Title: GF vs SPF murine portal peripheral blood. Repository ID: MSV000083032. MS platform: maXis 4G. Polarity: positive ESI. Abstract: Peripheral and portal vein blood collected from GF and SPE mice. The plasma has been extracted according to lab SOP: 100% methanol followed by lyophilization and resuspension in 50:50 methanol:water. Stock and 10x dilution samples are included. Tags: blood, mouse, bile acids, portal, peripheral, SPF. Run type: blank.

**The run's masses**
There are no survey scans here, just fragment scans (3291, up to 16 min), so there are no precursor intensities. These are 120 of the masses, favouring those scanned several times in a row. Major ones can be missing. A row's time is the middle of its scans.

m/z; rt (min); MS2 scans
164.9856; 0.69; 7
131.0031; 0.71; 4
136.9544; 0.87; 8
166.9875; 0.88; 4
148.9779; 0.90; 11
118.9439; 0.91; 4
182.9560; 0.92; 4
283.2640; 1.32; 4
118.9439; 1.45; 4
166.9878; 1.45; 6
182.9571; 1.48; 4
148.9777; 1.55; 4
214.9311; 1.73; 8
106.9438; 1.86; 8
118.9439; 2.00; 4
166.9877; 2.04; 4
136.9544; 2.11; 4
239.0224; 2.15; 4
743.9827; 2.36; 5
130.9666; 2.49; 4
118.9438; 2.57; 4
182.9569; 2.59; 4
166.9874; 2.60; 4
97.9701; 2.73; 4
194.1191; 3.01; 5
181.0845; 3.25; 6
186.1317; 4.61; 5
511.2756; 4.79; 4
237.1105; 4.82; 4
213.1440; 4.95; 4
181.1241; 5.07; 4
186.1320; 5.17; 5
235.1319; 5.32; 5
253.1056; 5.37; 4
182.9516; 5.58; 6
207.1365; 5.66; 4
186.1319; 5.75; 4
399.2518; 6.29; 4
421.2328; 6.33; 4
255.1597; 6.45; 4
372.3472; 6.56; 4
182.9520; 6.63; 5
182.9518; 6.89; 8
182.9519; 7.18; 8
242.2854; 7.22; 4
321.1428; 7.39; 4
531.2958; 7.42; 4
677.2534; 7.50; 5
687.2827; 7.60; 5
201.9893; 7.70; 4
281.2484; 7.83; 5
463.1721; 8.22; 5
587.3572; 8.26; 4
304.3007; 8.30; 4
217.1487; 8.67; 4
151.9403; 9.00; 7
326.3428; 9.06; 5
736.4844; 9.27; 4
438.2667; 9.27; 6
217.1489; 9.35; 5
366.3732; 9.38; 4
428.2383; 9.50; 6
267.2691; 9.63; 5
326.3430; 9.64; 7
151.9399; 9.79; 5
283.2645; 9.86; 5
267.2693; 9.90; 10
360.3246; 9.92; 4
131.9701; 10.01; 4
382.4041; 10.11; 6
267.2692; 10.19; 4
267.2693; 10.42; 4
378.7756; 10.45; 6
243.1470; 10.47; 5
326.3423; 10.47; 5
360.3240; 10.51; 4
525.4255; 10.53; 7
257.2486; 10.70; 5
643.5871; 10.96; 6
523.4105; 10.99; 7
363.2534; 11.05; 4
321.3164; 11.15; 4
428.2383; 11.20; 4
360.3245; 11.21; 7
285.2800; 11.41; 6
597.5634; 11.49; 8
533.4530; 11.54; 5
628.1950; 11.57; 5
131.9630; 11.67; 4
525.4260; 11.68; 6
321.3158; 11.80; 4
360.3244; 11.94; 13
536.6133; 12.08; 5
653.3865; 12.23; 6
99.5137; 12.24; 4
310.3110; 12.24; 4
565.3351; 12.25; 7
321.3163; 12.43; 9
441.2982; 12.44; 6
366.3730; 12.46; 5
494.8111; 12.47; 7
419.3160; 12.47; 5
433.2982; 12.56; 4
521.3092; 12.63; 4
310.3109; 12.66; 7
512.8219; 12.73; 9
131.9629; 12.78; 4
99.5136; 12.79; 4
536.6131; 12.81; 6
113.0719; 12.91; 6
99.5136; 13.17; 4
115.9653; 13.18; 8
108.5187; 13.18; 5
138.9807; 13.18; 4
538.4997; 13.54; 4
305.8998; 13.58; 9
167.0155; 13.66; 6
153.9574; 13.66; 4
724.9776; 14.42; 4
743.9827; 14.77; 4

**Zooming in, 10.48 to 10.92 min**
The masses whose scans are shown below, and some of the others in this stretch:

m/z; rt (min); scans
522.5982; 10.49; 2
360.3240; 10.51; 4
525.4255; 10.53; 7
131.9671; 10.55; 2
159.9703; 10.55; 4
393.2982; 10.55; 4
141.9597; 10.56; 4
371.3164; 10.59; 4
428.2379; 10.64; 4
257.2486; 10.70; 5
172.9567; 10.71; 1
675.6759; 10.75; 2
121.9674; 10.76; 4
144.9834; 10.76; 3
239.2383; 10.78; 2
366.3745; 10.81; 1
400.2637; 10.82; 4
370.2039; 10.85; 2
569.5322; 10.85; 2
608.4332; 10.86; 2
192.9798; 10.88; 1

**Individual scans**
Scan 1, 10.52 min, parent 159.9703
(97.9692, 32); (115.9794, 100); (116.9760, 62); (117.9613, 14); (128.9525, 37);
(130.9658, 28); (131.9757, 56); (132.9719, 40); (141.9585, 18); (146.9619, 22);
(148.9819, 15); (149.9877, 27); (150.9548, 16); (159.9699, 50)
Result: Reads as inorganic or metal-containing ion.

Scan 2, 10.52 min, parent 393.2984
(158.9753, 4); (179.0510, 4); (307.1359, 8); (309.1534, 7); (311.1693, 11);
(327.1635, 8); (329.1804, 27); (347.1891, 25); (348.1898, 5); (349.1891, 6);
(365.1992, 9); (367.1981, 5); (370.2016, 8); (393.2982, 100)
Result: The ion is C22H42NaO4+. Another ion of the same compound would help confirm this.

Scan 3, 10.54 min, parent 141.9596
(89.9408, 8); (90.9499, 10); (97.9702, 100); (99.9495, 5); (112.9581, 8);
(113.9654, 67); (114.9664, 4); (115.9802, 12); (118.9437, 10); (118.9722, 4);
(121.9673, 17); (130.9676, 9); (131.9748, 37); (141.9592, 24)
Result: Reads as inorganic or metal-containing ion.

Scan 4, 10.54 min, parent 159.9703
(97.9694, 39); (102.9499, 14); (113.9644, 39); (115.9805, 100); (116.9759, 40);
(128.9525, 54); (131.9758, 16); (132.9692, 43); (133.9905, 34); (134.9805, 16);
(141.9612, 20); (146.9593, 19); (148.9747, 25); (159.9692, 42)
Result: Ion formula probably C4H2NO4S+. A better scan would help confirm this. Some main peaks are unassigned, so the spectrum may be mixed.

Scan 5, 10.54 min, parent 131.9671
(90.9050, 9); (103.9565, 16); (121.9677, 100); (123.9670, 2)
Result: Reads as inorganic or metal-containing ion.

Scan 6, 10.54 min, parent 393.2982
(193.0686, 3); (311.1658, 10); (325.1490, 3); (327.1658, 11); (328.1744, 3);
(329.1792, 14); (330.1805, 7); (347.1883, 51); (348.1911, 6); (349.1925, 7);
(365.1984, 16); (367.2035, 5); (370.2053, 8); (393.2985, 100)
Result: The ion is C22H42NaO4+. Another ion of the same compound would help confirm this.

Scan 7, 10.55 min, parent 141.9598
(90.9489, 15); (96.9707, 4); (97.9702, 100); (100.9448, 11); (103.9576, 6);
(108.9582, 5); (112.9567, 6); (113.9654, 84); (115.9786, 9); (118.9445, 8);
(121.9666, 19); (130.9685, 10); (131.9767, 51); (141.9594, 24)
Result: Reads as inorganic or metal-containing ion.

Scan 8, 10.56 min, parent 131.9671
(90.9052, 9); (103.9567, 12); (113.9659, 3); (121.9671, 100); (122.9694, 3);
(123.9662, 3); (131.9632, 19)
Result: Reads as inorganic or metal-containing ion.

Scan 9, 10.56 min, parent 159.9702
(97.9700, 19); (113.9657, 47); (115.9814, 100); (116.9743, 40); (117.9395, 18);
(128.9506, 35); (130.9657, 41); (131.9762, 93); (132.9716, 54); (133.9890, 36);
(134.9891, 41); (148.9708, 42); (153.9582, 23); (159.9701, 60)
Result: Ion formula probably C4H2NO4S+.

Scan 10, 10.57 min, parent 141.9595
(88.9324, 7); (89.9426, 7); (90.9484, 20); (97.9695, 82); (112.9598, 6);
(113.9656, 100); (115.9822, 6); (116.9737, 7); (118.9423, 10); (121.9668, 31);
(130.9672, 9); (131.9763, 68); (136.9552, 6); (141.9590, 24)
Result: Reads as inorganic or metal-containing ion.

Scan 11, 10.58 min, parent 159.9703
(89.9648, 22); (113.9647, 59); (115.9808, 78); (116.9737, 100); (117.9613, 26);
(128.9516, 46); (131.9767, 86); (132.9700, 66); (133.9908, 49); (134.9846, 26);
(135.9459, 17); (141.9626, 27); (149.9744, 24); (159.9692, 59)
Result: Precursor loses CO to 131.9767, C2H2O to 117.9613, CO2 to 115.9808, CH2O2 to 113.9647.

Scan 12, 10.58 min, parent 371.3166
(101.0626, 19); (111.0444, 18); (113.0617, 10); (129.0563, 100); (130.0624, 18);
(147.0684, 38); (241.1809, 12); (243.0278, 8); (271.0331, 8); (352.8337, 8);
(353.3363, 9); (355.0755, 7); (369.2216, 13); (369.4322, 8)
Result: The ion is C22H43O4+.
Fragment ions:
- 241.1809 = C14H25O3+
- 129.0563 = C6H9O3+
- 111.0444 = C6H7O2+

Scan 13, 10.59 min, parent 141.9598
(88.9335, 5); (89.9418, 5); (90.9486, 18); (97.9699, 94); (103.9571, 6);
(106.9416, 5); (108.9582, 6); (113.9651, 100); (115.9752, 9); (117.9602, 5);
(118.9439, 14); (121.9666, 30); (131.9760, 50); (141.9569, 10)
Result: Reads as inorganic or metal-containing ion.

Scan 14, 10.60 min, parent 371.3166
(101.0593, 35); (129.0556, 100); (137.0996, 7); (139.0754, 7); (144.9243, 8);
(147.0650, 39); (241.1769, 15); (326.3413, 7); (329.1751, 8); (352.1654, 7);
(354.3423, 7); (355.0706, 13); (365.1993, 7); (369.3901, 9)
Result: The ion is C22H43O4+.

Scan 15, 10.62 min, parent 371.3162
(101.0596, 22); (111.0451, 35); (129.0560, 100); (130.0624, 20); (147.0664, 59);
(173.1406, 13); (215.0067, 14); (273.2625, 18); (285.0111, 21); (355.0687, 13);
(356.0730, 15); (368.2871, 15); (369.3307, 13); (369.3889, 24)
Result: Ion formula probably C22H43O4+.

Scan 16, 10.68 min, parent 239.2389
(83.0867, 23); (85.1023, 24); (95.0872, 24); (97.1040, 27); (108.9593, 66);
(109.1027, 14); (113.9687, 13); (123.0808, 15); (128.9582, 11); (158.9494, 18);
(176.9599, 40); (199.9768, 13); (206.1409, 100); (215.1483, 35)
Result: Unknown.

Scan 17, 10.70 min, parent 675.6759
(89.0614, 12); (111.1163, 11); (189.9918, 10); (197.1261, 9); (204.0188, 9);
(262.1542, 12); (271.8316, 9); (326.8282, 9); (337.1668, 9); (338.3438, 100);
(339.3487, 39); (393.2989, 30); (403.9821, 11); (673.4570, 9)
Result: Ion formula probably C44H87N2O2+.
Fragment ions:
- 338.3438 = C22H44NO+

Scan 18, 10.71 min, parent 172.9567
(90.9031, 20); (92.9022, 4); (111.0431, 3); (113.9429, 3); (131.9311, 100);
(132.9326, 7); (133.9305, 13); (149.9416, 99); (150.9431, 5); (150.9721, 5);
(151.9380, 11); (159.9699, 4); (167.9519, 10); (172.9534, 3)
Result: Reads as inorganic or metal-containing ion.

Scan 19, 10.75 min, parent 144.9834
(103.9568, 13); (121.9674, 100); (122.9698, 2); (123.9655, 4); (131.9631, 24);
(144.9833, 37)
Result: Ion formula probably C5H2N2NaS+. The call may need more than this one scan. Some main peaks are unassigned, so the spectrum may be mixed.

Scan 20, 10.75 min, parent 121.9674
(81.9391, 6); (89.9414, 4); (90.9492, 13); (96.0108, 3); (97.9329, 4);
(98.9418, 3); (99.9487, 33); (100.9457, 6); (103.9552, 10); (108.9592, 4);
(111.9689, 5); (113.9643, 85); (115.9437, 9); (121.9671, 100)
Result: Reads as inorganic or metal-containing ion.

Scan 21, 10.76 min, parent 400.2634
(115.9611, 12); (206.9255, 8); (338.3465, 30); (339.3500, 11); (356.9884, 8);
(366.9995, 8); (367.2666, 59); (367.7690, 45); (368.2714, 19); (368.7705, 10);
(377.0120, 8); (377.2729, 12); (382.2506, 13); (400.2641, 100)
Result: No annotation.

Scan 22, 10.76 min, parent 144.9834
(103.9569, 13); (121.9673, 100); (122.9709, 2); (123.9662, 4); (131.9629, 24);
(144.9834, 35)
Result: Ion formula probably C5H2N2NaS+. The call may need more than this one scan. Some main peaks are unassigned, so the spectrum may be mixed.

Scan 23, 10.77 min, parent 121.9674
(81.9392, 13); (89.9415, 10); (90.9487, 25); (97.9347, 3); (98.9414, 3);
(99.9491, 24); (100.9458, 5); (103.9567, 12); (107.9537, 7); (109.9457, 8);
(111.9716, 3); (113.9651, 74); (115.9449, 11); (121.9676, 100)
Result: Reads as inorganic or metal-containing ion.

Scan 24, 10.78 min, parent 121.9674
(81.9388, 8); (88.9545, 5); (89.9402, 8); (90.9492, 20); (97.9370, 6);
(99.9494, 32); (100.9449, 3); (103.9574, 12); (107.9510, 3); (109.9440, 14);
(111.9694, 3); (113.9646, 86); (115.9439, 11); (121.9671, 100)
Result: Reads as inorganic or metal-containing ion.

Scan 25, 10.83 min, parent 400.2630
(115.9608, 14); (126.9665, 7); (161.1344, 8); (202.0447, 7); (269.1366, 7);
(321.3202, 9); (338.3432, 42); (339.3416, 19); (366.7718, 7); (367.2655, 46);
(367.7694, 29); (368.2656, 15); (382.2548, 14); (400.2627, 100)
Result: Precursor loses H2O to 382.2548.

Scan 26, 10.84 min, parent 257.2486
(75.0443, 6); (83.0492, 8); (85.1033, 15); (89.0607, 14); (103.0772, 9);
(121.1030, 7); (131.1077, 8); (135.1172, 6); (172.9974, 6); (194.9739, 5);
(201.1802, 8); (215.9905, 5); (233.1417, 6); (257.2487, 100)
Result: The ion is C16H33O2+. A better scan would help confirm this.

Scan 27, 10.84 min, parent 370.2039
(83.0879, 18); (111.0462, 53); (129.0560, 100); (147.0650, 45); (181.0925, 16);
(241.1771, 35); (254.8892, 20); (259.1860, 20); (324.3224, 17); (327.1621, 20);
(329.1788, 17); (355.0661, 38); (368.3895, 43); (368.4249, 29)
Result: Unknown.

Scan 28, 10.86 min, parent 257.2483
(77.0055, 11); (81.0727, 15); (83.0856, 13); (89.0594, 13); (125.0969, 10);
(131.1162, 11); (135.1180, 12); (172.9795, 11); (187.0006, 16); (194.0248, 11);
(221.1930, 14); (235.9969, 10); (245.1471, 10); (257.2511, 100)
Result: The ion is C16H33O2+. A better scan would help confirm this.

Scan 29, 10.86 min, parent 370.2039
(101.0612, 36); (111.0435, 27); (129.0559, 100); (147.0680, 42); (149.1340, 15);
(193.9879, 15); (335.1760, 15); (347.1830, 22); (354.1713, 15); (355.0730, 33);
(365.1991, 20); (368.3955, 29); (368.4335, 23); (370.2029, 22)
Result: No annotation.

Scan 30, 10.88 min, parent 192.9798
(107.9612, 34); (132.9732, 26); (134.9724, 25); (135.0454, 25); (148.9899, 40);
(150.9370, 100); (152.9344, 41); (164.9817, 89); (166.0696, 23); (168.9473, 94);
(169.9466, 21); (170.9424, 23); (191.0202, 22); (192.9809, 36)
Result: Reads as inorganic or metal-containing ion.

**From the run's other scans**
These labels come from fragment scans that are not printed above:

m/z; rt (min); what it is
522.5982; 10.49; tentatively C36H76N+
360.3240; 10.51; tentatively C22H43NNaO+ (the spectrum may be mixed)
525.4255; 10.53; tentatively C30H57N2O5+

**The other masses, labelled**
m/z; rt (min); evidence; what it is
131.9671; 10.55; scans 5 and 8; probably an inorganic or metal-containing ion
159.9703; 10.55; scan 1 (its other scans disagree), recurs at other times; probably an inorganic or metal-containing ion (perhaps background, or a peak's tail)
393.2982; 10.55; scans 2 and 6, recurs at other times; probably C22H42NaO4+ (perhaps background, or a peak's tail)
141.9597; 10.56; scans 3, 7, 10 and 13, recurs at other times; probably an inorganic or metal-containing ion (perhaps background, or a peak's tail)
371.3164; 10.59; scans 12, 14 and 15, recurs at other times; C22H43O4+ (perhaps background, or a peak's tail)
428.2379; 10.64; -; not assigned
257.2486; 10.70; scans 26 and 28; probably C16H33O2+
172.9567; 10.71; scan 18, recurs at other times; probably an inorganic or metal-containing ion (perhaps background, or a peak's tail)
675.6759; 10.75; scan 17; tentatively C44H87N2O2+
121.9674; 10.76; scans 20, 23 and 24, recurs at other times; probably an inorganic or metal-containing ion (perhaps background, or a peak's tail)
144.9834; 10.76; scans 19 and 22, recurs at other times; tentatively C5H2N2NaS+ (the spectrum may be mixed) (perhaps background, or a peak's tail)
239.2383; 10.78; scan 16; not assigned
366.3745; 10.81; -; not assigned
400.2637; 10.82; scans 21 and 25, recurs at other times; not assigned (perhaps background, or a peak's tail)
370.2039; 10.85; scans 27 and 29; not assigned
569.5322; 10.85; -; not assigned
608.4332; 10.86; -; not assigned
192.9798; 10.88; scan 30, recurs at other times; probably an inorganic or metal-containing ion (perhaps background, or a peak's tail)